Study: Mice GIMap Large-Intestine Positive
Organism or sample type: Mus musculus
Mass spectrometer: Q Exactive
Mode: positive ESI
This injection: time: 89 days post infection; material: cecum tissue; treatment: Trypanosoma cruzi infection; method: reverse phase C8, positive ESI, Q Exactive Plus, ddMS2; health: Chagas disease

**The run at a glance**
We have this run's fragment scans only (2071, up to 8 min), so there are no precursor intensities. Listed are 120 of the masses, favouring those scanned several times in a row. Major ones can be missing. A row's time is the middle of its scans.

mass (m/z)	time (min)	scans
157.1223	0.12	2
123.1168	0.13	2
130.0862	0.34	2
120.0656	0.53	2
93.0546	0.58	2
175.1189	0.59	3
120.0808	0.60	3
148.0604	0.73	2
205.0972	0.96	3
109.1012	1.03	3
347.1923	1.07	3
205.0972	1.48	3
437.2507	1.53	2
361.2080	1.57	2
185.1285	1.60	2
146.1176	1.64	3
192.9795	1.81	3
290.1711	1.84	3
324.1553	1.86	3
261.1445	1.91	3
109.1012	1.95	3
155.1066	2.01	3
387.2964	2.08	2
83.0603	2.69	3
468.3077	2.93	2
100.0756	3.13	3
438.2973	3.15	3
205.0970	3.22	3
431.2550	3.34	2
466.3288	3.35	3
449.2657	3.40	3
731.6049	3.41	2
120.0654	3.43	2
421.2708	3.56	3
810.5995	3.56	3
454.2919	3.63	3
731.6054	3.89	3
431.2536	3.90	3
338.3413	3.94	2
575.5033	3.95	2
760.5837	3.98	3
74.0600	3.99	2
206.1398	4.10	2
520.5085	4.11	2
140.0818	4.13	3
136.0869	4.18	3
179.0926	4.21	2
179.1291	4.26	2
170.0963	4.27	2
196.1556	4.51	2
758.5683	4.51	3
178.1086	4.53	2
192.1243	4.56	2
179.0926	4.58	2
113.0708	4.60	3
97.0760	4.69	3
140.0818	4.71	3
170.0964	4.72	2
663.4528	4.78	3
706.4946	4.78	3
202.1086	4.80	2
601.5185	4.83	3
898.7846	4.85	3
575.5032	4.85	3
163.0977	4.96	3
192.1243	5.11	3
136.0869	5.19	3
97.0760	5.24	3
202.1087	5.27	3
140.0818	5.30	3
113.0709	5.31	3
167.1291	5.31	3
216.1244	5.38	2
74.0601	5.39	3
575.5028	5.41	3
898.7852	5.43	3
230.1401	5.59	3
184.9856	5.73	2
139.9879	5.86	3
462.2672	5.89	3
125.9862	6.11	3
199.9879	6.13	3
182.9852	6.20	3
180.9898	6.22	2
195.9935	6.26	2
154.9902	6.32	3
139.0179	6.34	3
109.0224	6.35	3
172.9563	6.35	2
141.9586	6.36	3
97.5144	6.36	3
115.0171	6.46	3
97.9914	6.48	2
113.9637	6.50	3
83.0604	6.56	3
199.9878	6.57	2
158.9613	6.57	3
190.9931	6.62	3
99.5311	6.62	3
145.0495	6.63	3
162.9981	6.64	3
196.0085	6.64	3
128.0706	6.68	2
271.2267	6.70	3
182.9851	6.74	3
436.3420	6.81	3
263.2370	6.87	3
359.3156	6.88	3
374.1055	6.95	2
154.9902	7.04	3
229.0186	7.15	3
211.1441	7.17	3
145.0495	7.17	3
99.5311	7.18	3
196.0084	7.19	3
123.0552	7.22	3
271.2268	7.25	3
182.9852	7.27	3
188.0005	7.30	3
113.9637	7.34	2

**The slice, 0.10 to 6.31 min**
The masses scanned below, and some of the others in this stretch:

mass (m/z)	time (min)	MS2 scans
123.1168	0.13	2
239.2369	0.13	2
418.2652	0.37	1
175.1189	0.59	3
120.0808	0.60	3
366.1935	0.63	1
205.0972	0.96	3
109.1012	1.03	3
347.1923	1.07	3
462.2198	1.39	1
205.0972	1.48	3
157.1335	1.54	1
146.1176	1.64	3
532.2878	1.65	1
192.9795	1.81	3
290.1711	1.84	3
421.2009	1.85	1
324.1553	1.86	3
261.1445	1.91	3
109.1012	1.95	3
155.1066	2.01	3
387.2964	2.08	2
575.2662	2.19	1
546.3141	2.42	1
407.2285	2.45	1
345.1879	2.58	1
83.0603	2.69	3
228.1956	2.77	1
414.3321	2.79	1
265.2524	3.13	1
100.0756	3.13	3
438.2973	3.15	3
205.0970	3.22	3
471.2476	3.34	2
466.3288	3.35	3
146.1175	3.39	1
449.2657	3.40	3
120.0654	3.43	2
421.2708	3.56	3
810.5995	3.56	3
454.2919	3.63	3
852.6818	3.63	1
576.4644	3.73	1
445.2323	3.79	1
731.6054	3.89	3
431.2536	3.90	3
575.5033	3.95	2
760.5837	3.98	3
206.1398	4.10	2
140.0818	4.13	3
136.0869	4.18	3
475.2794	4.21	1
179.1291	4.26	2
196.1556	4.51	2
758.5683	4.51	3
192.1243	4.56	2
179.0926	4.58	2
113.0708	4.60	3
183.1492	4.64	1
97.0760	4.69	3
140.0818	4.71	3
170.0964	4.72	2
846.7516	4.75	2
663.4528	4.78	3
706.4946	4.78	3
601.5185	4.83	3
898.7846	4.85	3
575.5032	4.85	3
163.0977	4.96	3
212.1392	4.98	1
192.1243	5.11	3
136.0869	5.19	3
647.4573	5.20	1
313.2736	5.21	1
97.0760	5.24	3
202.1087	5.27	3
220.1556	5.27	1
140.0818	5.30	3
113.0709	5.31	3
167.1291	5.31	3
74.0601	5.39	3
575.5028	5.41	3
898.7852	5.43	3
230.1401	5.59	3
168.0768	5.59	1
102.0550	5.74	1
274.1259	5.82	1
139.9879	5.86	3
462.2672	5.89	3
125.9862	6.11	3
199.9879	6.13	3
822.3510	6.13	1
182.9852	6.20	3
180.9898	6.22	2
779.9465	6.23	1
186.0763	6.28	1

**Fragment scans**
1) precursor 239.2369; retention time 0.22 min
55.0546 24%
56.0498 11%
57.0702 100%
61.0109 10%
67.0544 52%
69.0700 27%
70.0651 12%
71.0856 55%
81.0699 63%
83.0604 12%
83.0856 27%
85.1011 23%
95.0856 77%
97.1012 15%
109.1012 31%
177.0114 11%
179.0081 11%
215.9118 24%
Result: Fragments with one fitting formula: 109.1012 C8H13+, 97.1012 C7H13+, 95.0856 C7H11+, 85.1011 C6H13+, 83.0856 C6H11+, 81.0699 C6H9+, 71.0856 C5H11+, 69.0700 C5H9+, 67.0544 C5H7+, 57.0702 C4H9+, 55.0546 C4H7+. No confident formula. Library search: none.

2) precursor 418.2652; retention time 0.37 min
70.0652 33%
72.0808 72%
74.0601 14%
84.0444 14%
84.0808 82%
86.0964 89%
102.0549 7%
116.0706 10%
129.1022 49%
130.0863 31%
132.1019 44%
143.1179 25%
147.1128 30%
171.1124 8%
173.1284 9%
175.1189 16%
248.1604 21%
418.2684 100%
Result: Tentative composition C18H36N5O6+.
Assigned peaks: 70.0652 C4H8N+; 72.0808 C4H10N+; 74.0601 C3H8NO+; 84.0444 C4H6NO+; 84.0808 C5H10N+; 86.0964 C5H12N+; 102.0549 C4H8NO2+; 116.0706 C5H10NO2+; 129.1022 C6H13N2O+; 130.0863 C6H12NO2+; 132.1019 C6H14NO2+; 143.1179 C7H15N2O+; 147.1128 C6H15N2O2+; 171.1124 C8H15N2O2+; 173.1284 C8H17N2O2+; 175.1189 C6H15N4O2+; 248.1604 C10H22N3O4+; 418.2684 C18H36N5O6+ (precursor)

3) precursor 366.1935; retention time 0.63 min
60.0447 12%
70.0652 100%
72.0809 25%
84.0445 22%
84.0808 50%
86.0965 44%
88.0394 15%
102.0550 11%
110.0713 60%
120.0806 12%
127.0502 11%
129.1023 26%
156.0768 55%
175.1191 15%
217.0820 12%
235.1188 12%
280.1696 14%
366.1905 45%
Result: Fragments with one fitting formula: 156.0768 C6H10N3O2+, 129.1023 C6H13N2O+, 127.0502 C5H7N2O2+, 120.0806 C8H10N+, 110.0713 C5H8N3+, 102.0550 C4H8NO2+, 88.0394 C3H6NO2+, 86.0965 C5H12N+, 84.0808 C5H10N+, 84.0445 C4H6NO+, 72.0809 C4H10N+, 70.0652 C4H8N+, 60.0447 C2H6NO+. Candidate ion formulas, none certain: C19H29ClN3O2+, score 0.12. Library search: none.

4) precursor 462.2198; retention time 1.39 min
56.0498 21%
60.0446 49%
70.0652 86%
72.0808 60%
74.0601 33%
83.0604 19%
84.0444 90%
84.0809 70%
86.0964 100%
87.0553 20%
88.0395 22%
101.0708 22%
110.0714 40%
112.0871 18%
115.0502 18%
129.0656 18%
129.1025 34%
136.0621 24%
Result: Likely formula C18H31N5O9 ([M+H]+, ion C18H32N5O9+).
Assigned peaks: 56.0498 C3H6N+; 60.0446 C2H6NO+; 70.0652 C4H8N+; 72.0808 C4H10N+; 74.0601 C3H8NO+; 83.0604 C4H7N2+; 84.0444 C4H6NO+; 84.0809 C5H10N+; 86.0964 C5H12N+; 87.0553 C3H7N2O+; 88.0395 C3H6NO2+; 101.0708 C4H9N2O+; 110.0714 C5H8N3+; 112.0871 C5H10N3+; 115.0502 C4H7N2O2+; 129.0656 C5H9N2O2+; 129.1025 C6H13N2O+; 136.0621 C5H6N5+

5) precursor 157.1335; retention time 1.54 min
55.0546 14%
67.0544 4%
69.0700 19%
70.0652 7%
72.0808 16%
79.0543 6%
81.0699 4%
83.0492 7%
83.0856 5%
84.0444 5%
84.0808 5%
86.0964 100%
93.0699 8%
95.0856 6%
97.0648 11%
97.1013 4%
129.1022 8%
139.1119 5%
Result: Likely formula C8H16N2O ([M+H]+, ion C8H17N2O+).
Assigned peaks: 55.0546 C4H7+; 67.0544 C5H7+; 69.0700 C5H9+; 70.0652 C4H8N+; 72.0808 C4H10N+; 79.0543 C6H7+; 81.0699 C6H9+; 83.0492 C5H7O+; 83.0856 C6H11+; 84.0444 C4H6NO+; 84.0808 C5H10N+; 86.0964 C5H12N+; 93.0699 C7H9+; 95.0856 C7H11+; 97.0648 C6H9O+; 97.1013 C7H13+; 129.1022 C6H13N2O+

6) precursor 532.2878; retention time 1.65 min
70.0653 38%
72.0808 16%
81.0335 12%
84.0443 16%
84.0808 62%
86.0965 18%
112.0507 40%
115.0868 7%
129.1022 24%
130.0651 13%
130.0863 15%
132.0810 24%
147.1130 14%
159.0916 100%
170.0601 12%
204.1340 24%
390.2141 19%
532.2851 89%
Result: Tentative composition C25H38N7O6+.
Assigned peaks: 70.0653 C4H8N+; 72.0808 C4H10N+; 81.0335 C5H5O+; 84.0443 C4H6NO+; 84.0808 C5H10N+; 86.0965 C5H12N+; 112.0507 C4H6N3O+; 115.0868 C5H11N2O+; 129.1022 C6H13N2O+; 130.0651 C9H8N+; 130.0863 C6H12NO2+; 132.0810 C9H10N+; 147.1130 C6H15N2O2+; 159.0916 C10H11N2+; 170.0601 C11H8NO+; 204.1340 C8H18N3O3+; 390.2141 C19H28N5O4+; 532.2851 C25H38N7O6+ (precursor)
Candidates for C25H37N7O6 [M+H]+, with the chance of each: CC(N)C(=O)NC(C)C(=O)NC(Cc1c[nH]c2ccccc12)C(=O)NCC(=O)NC(CCCCN)C(=O)O: 0.17; something else: 0.83

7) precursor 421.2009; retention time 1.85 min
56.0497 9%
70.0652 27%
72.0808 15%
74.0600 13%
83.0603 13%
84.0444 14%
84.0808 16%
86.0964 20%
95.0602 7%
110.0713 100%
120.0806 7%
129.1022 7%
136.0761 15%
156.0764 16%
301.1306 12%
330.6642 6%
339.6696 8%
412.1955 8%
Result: Fragments with one fitting formula: 156.0764 C6H10N3O2+, 136.0761 C8H10NO+, 129.1022 C6H13N2O+, 120.0806 C8H10N+, 110.0713 C5H8N3+, 95.0602 C5H7N2+, 86.0964 C5H12N+, 84.0808 C5H10N+, 84.0444 C4H6NO+, 83.0603 C4H7N2+, 74.0600 C3H8NO+, 72.0808 C4H10N+, 70.0652 C4H8N+, 56.0497 C3H6N+. No confident formula. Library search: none.

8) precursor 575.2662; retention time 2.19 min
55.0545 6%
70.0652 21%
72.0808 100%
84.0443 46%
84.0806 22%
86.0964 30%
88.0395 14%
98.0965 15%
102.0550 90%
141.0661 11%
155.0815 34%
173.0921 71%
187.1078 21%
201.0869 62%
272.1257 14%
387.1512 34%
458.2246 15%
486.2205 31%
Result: Likely formula C23H38N6O11 ([M+H]+, ion C23H39N6O11+).
Assigned peaks: 55.0545 C4H7+; 70.0652 C4H8N+; 72.0808 C4H10N+; 84.0443 C4H6NO+; 84.0806 C5H10N+; 86.0964 C5H12N+; 88.0395 C3H6NO2+; 98.0965 C6H12N+; 102.0550 C4H8NO2+; 141.0661 C6H9N2O2+; 155.0815 C7H11N2O2+; 173.0921 C7H13N2O3+; 187.1078 C8H15N2O3+; 201.0869 C8H13N2O4+; 387.1512 C15H23N4O8+; 458.2246 C19H32N5O8+; 486.2205 C20H32N5O9+

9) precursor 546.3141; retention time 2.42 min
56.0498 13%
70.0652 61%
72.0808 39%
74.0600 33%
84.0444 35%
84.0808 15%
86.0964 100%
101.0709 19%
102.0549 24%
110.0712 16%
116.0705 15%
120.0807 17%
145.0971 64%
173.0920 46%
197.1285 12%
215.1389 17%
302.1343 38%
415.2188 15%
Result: Likely formula C24H43N5O9 ([M+H]+, ion C24H44N5O9+).
Assigned peaks: 56.0498 C3H6N+; 70.0652 C4H8N+; 72.0808 C4H10N+; 74.0600 C3H8NO+; 84.0444 C4H6NO+; 84.0808 C5H10N+; 86.0964 C5H12N+; 101.0709 C4H9N2O+; 102.0549 C4H8NO2+; 110.0712 C5H8N3+; 116.0705 C5H10NO2+; 120.0807 C8H10N+; 145.0971 C6H13N2O2+; 173.0920 C7H13N2O3+; 197.1285 C10H17N2O2+; 215.1389 C10H19N2O3+; 302.1343 C12H20N3O6+; 415.2188 C18H31N4O7+

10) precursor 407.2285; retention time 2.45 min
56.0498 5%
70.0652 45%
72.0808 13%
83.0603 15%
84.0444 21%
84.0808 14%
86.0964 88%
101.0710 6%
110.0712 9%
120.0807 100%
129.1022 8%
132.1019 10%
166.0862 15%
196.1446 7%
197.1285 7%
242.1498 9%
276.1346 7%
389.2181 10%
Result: Likely formula C20H30N4O5 ([M+H]+, ion C20H31N4O5+).
Assigned peaks: 56.0498 C3H6N+; 70.0652 C4H8N+; 72.0808 C4H10N+; 83.0603 C4H7N2+; 84.0444 C4H6NO+; 84.0808 C5H10N+; 86.0964 C5H12N+; 101.0710 C4H9N2O+; 110.0712 C5H8N3+; 120.0807 C8H10N+; 129.1022 C6H13N2O+; 132.1019 C6H14NO2+; 166.0862 C9H12NO2+; 196.1446 C10H18N3O+; 197.1285 C10H17N2O2+; 242.1498 C11H20N3O3+; 276.1346 C14H18N3O3+; 389.2181 C20H29N4O4+
Candidates for C20H30N4O5 [M+H]+, with the chance of each: Gln-Phe-Ile, CCC(C)C(NC(=O)C(Cc1ccccc1)NC(=O)C(N)CCC(N)=O)C(=O)O: 0.15; something else: 0.85

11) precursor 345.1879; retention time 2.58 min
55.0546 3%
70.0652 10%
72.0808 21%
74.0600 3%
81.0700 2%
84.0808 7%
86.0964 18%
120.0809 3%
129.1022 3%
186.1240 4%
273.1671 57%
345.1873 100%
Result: Fragments with one fitting formula: 129.1022 C6H13N2O+, 86.0964 C5H12N+, 84.0808 C5H10N+, 72.0808 C4H10N+, 70.0652 C4H8N+. Candidate ion formulas, none certain: C13H25N6O5+, score 0.34. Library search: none.

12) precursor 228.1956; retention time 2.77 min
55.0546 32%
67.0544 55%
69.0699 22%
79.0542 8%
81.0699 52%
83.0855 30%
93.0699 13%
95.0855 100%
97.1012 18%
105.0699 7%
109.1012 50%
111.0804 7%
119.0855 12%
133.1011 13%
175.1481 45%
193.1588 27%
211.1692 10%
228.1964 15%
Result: Tentative composition C13H26NO2+.
Assigned peaks: 55.0546 C4H7+; 67.0544 C5H7+; 69.0699 C5H9+; 79.0542 C6H7+; 81.0699 C6H9+; 83.0855 C6H11+; 93.0699 C7H9+; 95.0855 C7H11+; 97.1012 C7H13+; 105.0699 C8H9+; 109.1012 C8H13+; 111.0804 C7H11O+; 119.0855 C9H11+; 133.1011 C10H13+; 175.1481 C13H19+; 193.1588 C13H21O+; 211.1692 C13H23O2+; 228.1964 C13H26NO2+ (precursor)

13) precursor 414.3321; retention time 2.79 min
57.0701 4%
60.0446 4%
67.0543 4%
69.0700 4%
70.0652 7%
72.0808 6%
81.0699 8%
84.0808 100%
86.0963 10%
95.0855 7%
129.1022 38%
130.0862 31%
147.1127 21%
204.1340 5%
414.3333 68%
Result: Candidate ion formulas, none certain: C22H44N3O4+, score 0.63. The first would be C22H43N3O4 as [M+H]+. Assuming C22H44N3O4+: peaks explained: 204.1340 C8H18N3O3+, 147.1127 C6H15N2O2+, 130.0862 C6H12NO2+, 129.1022 C6H13N2O+, 95.0855 C7H11+, 86.0963 C5H12N+, 84.0808 C5H10N+, 81.0699 C6H9+, 72.0808 C4H10N+, 70.0652 C4H8N+, 69.0700 C5H9+, 67.0543 C5H7+, 60.0446 C2H6NO+, 57.0701 C4H9+. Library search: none.

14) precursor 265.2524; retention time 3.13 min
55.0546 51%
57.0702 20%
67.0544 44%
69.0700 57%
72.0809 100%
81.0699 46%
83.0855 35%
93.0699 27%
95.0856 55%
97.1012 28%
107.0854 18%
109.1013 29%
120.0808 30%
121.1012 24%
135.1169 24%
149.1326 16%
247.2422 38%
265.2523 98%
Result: Neutral losses: H2O to 247.2422. Fragments with one fitting formula: 149.1326 C11H17+, 135.1169 C10H15+, 121.1012 C9H13+, 109.1013 C8H13+, 107.0854 C8H11+, 97.1012 C7H13+, 95.0856 C7H11+, 93.0699 C7H9+, 83.0855 C6H11+, 81.0699 C6H9+, 69.0700 C5H9+, 67.0544 C5H7+, 57.0702 C4H9+, 55.0546 C4H7+. No confident formula. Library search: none.

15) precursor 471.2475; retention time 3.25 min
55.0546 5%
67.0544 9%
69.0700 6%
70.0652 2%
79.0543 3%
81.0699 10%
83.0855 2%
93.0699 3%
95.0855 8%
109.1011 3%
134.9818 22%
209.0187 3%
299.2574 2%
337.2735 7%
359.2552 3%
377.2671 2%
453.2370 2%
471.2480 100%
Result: Fragments with one fitting formula: 109.1011 C8H13+, 95.0855 C7H11+, 93.0699 C7H9+, 83.0855 C6H11+, 81.0699 C6H9+, 79.0543 C6H7+, 70.0652 C4H8N+, 69.0700 C5H9+, 67.0544 C5H7+, 55.0546 C4H7+. No confident formula. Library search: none.

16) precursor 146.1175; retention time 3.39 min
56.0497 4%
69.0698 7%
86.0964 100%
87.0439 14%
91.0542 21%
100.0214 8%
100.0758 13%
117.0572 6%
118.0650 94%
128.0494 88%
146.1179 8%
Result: The ion is C7H16NO2+.

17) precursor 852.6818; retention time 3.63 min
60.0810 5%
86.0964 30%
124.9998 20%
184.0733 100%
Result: Tentative composition C48H96NNaO7P+. Another ion of the same compound would help confirm this.
Assigned peaks: 60.0810 C3H10N+; 86.0964 C5H12N+

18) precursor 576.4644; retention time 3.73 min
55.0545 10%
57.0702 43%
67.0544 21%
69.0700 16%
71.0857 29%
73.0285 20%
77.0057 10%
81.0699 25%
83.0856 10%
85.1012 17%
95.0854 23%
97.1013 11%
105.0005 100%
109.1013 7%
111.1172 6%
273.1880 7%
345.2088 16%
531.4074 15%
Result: Likely formula C32H62O5S ([M+NH4]+, ion C32H66NO5S+).
Assigned peaks: 55.0545 C4H7+; 57.0702 C4H9+; 67.0544 C5H7+; 69.0700 C5H9+; 71.0857 C5H11+; 73.0285 C3H5O2+; 77.0057 C2H5OS+; 81.0699 C6H9+; 83.0856 C6H11+; 85.1012 C6H13+; 95.0854 C7H11+; 97.1013 C7H13+; 105.0005 C3H5O2S+; 109.1013 C8H13+; 111.1172 C8H15+; 273.1880 C15H29O2S+; 531.4074 C30H59O5S+

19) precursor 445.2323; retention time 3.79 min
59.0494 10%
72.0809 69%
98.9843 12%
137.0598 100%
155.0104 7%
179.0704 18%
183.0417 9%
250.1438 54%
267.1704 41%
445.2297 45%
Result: Tentatively JBIR-94, COc1cc(CCC(=O)NCCCCNC(=O)CCc2ccc(O)c(OC)c2)ccc1O (C24H32N2O6, [M+H]+).
Assigned peaks: 59.0494 C3H7O+; 72.0809 C4H10N+; 137.0598 C8H9O2+; 179.0704 C10H11O3+; 250.1438 C14H20NO3+; 267.1704 C14H23N2O3+; 445.2297 C24H33N2O6+ (precursor)
Candidates for C24H32N2O6 [M+H]+, with the chance of each: JBIR-94, COc1cc(CCC(=O)NCCCCNC(=O)CCc2ccc(O)c(OC)c2)ccc1O: 0.68; something else: 0.32

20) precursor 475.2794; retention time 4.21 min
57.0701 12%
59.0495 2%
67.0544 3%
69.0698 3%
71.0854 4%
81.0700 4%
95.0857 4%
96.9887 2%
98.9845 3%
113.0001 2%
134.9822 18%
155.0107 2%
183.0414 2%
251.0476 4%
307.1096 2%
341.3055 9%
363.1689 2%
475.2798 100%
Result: [M+Na]+ of C22H45O7P; a weak lead is CCCCCCCCCCCCCCCCCC(=O)OCC(O)COP(=O)(O)OC or something close to it.
Assigned peaks: 57.0701 C4H9+; 59.0495 C3H7O+; 67.0544 C5H7+; 69.0698 C5H9+; 71.0854 C5H11+; 81.0700 C6H9+; 95.0857 C7H11+; 96.9887 C2H2NaO3+; 134.9822 CH5NaO4P+; 341.3055 C21H41O3+; 475.2798 C22H45NaO7P+ (precursor)

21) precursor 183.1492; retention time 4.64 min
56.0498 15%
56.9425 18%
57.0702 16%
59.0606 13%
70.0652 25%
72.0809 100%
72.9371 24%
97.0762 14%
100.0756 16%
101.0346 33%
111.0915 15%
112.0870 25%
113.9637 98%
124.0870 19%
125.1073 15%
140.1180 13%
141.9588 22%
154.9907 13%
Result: The ion is C10H19N2O+.

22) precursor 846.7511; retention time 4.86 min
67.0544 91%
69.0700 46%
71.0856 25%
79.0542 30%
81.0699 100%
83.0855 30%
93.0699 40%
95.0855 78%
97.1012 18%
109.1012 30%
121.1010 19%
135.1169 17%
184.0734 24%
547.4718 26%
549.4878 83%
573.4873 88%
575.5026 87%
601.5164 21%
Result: Lipid: TG 50:3 (C53H96O6, [M+NH4]+).
Assigned peaks: 67.0544 C5H7+; 69.0700 C5H9+; 71.0856 C5H11+; 79.0542 C6H7+; 81.0699 C6H9+; 83.0855 C6H11+; 93.0699 C7H9+; 95.0855 C7H11+; 97.1012 C7H13+; 109.1012 C8H13+; 121.1010 C9H13+; 135.1169 C10H15+; 547.4718 C35H63O4+; 549.4878 C35H65O4+; 573.4873 C37H65O4+; 575.5026 C37H67O4+

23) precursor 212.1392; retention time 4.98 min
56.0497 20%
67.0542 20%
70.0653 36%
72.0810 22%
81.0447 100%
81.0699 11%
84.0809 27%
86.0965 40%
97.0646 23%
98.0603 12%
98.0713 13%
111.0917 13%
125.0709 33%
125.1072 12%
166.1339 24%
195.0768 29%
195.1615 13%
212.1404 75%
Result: Likely formula C10H17N3O2 ([M+H]+, ion C10H18N3O2+).
Assigned peaks: 56.0497 C3H6N+; 67.0542 C5H7+; 70.0653 C4H8N+; 72.0810 C4H10N+; 81.0447 C4H5N2+; 81.0699 C6H9+; 84.0809 C5H10N+; 86.0965 C5H12N+; 97.0646 C6H9O+; 98.0603 C5H8NO+; 98.0713 C4H8N3+; 111.0917 C6H11N2+; 125.0709 C6H9N2O+; 125.1072 C7H13N2+; 166.1339 C9H16N3+; 212.1404 C10H18N3O2+ (precursor)
Candidates for C10H17N3O2 [M+H]+, with the chance of each: 2-(1H-imidazol-5-ylmethylamino)-4-methylpentanoic acid, CC(C)CC(NCc1cnc[nH]1)C(=O)O: 0.13; CCC(C)C(NCc1cnc[nH]1)C(=O)O (in silico): 0.11; something else: 0.76

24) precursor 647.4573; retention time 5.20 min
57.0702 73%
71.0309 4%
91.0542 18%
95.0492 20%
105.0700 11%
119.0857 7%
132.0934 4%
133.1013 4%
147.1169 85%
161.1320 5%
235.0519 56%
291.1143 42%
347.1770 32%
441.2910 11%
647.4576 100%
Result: Tentatively Irgafos 168, CC(C)(C)c1ccc(OP(Oc2ccc(C(C)(C)C)cc2C(C)(C)C)Oc2ccc(C(C)(C)C)cc2C(C)(C)C)c(C(C)(C)C)c1 (C42H63O3P, [M+H]+).
Assigned peaks: 57.0702 C4H9+; 91.0542 C7H7+; 105.0700 C8H9+; 119.0857 C9H11+; 133.1013 C10H13+; 147.1169 C11H15+; 161.1320 C12H17+; 235.0519 C12H12O3P+; 291.1143 C16H20O3P+; 347.1770 C20H28O3P+; 647.4576 C42H64O3P+ (precursor)
Candidates for C42H63O3P [M+H]+, with the chance of each: Irgafos 168, CC(C)(C)c1ccc(OP(Oc2ccc(C(C)(C)C)cc2C(C)(C)C)Oc2ccc(C(C)(C)C)cc2C(C)(C)C)c(C(C)(C)C)c1: 0.51; tris(3,5-ditert-butylphenyl) phosphite, CC(C)(C)c1cc(OP(Oc2cc(C(C)(C)C)cc(C(C)(C)C)c2)Oc2cc(C(C)(C)C)cc(C(C)(C)C)c2)cc(C(C)(C)C)c1: 0.07; something else: 0.42

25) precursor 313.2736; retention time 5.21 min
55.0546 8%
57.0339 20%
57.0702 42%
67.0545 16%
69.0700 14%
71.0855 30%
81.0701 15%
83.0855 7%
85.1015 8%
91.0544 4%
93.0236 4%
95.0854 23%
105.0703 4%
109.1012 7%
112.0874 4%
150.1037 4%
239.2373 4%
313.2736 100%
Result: Probably MG 16:0, C19H38O4, as [M+H-H2O]+.
Assigned peaks: 55.0546 C4H7+; 57.0339 C3H5O+; 57.0702 C4H9+; 67.0545 C5H7+; 69.0700 C5H9+; 71.0855 C5H11+; 81.0701 C6H9+; 83.0855 C6H11+; 85.1015 C6H13+; 91.0544 C7H7+; 95.0854 C7H11+; 105.0703 C8H9+; 109.1012 C8H13+; 239.2373 C16H31O+; 313.2736 C19H37O3+ (precursor)

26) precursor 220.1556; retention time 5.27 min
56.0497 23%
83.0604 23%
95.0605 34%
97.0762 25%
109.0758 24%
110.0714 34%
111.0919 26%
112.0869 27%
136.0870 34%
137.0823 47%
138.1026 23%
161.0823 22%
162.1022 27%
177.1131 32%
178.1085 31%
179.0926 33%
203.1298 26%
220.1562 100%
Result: Tentative composition C11H18N5+.
Assigned peaks: 56.0497 C3H6N+; 83.0604 C4H7N2+; 95.0605 C5H7N2+; 97.0762 C5H9N2+; 109.0758 C6H9N2+; 110.0714 C5H8N3+; 111.0919 C6H11N2+; 112.0869 C5H10N3+; 136.0870 C7H10N3+; 137.0823 C6H9N4+; 138.1026 C7H12N3+; 161.0823 C8H9N4+; 162.1022 C9H12N3+; 178.1085 C8H12N5+; 203.1298 C11H15N4+; 220.1562 C11H18N5+ (precursor)

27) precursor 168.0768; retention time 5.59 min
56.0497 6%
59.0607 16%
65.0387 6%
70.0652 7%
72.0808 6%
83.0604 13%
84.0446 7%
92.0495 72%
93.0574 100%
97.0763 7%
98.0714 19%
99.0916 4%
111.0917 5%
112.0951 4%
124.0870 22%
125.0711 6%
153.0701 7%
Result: The ion is C7H10N3O2+.
Assigned peaks: 56.0497 C3H6N+; 59.0607 C2H7N2+; 65.0387 C5H5+; 70.0652 C4H8N+; 72.0808 C4H10N+; 83.0604 C4H7N2+; 84.0446 C4H6NO+; 92.0495 C6H6N+; 93.0574 C6H7N+•; 97.0763 C5H9N2+; 98.0714 C4H8N3+; 124.0870 C6H10N3+; 125.0711 C6H9N2O+

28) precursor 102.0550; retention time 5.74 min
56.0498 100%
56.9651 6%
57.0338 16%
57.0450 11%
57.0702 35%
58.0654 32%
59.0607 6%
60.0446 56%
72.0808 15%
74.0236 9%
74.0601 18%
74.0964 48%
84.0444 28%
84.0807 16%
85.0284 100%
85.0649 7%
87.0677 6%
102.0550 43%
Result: The ion is C4H8NO2+.
Assigned peaks: 56.0498 C3H6N+; 57.0338 C3H5O+; 58.0654 C3H8N+; 60.0446 C2H6NO+; 74.0236 C2H4NO2+; 74.0601 C3H8NO+; 84.0444 C4H6NO+; 85.0284 C4H5O2+; 102.0550 C4H8NO2+ (precursor)

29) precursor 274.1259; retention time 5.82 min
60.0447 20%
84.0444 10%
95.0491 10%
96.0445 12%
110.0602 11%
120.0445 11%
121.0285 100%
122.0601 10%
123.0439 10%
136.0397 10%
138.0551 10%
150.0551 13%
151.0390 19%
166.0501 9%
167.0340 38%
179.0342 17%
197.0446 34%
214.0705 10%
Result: Fragments with one fitting formula: 122.0601 C7H8NO+, 110.0602 C6H8NO+, 96.0445 C5H6NO+, 95.0491 C6H7O+, 84.0444 C4H6NO+, 60.0447 C2H6NO+. No confident formula. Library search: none.

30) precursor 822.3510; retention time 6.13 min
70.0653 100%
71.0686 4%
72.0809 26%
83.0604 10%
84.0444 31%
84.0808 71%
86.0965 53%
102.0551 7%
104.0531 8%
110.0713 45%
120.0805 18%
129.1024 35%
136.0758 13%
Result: Fragments with one fitting formula: 136.0758 C8H10NO+, 129.1024 C6H13N2O+, 120.0805 C8H10N+, 110.0713 C5H8N3+, 102.0551 C4H8NO2+, 86.0965 C5H12N+, 84.0808 C5H10N+, 84.0444 C4H6NO+, 83.0604 C4H7N2+, 72.0809 C4H10N+, 70.0653 C4H8N+. No confident formula. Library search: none.

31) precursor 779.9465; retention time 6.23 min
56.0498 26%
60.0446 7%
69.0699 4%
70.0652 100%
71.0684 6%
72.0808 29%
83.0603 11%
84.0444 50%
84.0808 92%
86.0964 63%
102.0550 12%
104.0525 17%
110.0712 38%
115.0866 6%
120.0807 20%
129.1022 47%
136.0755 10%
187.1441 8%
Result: Fragments with one fitting formula: 136.0755 C8H10NO+, 129.1022 C6H13N2O+, 120.0807 C8H10N+, 115.0866 C5H11N2O+, 110.0712 C5H8N3+, 102.0550 C4H8NO2+, 86.0964 C5H12N+, 84.0808 C5H10N+, 84.0444 C4H6NO+, 83.0603 C4H7N2+, 72.0808 C4H10N+, 70.0652 C4H8N+, 60.0446 C2H6NO+, 56.0498 C3H6N+. No confident formula. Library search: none.

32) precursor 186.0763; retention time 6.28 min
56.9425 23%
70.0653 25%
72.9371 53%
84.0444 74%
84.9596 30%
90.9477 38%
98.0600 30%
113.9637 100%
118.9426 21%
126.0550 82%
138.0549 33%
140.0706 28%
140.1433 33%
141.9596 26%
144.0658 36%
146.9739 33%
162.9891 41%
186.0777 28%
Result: The ion is C8H12NO4+. This scan alone may not settle the call. Much of the strong signal is not assigned to this ion.

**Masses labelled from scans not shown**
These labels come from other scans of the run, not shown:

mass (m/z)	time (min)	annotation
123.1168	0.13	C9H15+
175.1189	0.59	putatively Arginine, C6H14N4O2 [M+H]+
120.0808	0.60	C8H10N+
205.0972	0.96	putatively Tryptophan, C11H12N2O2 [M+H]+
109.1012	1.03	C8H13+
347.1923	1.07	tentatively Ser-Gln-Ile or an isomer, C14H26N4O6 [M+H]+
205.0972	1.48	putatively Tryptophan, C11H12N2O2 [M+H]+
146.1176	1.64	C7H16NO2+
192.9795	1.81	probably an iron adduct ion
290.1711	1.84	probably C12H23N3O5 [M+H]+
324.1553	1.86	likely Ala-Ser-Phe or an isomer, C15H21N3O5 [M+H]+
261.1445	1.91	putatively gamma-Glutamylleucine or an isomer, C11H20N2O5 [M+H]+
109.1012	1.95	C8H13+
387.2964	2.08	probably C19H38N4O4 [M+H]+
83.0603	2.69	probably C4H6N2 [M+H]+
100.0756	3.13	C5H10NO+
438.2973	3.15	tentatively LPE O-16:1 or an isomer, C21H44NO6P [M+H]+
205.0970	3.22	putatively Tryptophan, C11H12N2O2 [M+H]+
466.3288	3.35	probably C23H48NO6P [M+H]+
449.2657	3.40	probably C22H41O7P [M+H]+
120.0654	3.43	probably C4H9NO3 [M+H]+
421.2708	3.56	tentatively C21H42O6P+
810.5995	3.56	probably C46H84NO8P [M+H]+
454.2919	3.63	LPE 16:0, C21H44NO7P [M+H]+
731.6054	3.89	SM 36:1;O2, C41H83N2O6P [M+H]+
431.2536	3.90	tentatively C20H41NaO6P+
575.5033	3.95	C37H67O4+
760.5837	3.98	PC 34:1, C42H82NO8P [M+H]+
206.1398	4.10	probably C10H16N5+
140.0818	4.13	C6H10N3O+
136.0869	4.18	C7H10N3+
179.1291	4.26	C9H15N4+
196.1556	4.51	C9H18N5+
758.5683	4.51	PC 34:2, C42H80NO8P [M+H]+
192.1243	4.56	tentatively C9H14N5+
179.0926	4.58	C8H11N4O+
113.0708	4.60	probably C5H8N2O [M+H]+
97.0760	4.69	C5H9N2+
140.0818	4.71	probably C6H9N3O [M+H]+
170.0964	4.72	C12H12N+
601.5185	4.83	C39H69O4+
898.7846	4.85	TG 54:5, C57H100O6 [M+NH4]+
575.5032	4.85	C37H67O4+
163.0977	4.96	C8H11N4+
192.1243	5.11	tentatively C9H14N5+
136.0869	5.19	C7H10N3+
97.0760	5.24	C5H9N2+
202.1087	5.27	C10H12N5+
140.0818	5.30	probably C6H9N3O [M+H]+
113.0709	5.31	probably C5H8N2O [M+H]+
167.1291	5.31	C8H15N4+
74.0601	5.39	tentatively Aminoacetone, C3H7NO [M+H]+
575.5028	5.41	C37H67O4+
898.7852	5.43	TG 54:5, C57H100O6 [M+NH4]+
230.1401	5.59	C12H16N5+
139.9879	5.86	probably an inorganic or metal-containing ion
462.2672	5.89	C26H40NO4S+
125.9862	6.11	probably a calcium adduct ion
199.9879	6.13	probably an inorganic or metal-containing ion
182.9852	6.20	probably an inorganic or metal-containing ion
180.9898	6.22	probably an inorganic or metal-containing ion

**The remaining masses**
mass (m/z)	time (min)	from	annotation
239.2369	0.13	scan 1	no label
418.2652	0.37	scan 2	tentatively C18H36N5O6+
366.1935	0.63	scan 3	no label
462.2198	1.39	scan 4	probably C18H31N5O9 [M+H]+
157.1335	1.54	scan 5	probably C8H16N2O [M+H]+
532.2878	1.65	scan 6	tentatively C25H38N7O6+
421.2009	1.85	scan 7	no label
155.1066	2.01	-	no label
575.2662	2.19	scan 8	probably C23H38N6O11 [M+H]+
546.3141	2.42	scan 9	probably C24H43N5O9 [M+H]+
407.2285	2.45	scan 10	probably C20H30N4O5 [M+H]+
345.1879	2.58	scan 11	no label
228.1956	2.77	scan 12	tentatively C13H26NO2+
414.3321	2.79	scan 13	no label
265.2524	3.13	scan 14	no label
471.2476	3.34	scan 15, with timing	probably [M+Na]+ of the molecule that gives 449.2657 (C22H41O7P)
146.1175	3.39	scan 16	probably C7H16NO2+
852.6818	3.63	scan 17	tentatively C48H96NNaO7P+
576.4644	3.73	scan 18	probably C32H62O5S [M+NH4]+
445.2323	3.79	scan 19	tentatively JBIR-94, C24H32N2O6 [M+H]+
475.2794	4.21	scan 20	tentatively CCCCCCCCCCCCCCCCCC(=O)OCC(O)COP(=O)(O)OC or an isomer, C22H45O7P [M+Na]+
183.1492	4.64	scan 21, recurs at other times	probably C10H19N2O+ (perhaps background, or a peak's tail)
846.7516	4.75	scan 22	TG 50:3, C53H96O6 [M+NH4]+
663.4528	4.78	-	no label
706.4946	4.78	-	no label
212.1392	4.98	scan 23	probably C10H17N3O2 [M+H]+
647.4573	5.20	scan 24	tentatively Irgafos 168, C42H63O3P [M+H]+, usually a lab contaminant
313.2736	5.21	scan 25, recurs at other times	likely MG 16:0, C19H38O4 [M+H-H2O]+ (perhaps background, or a peak's tail)
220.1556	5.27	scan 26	tentatively C11H18N5+
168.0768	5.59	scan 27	C7H10N3O2+
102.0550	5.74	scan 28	C4H8NO2+
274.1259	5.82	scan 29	no label
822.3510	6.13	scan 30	no label
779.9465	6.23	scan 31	no label
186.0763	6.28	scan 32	probably C8H12NO4+ (the spectrum may be mixed)

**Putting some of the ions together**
- At 3.40 min, 2 masses probably come from one molecule, C22H41O7P: 449.2657 [M+H]+ and 471.2476 [M+Na]+.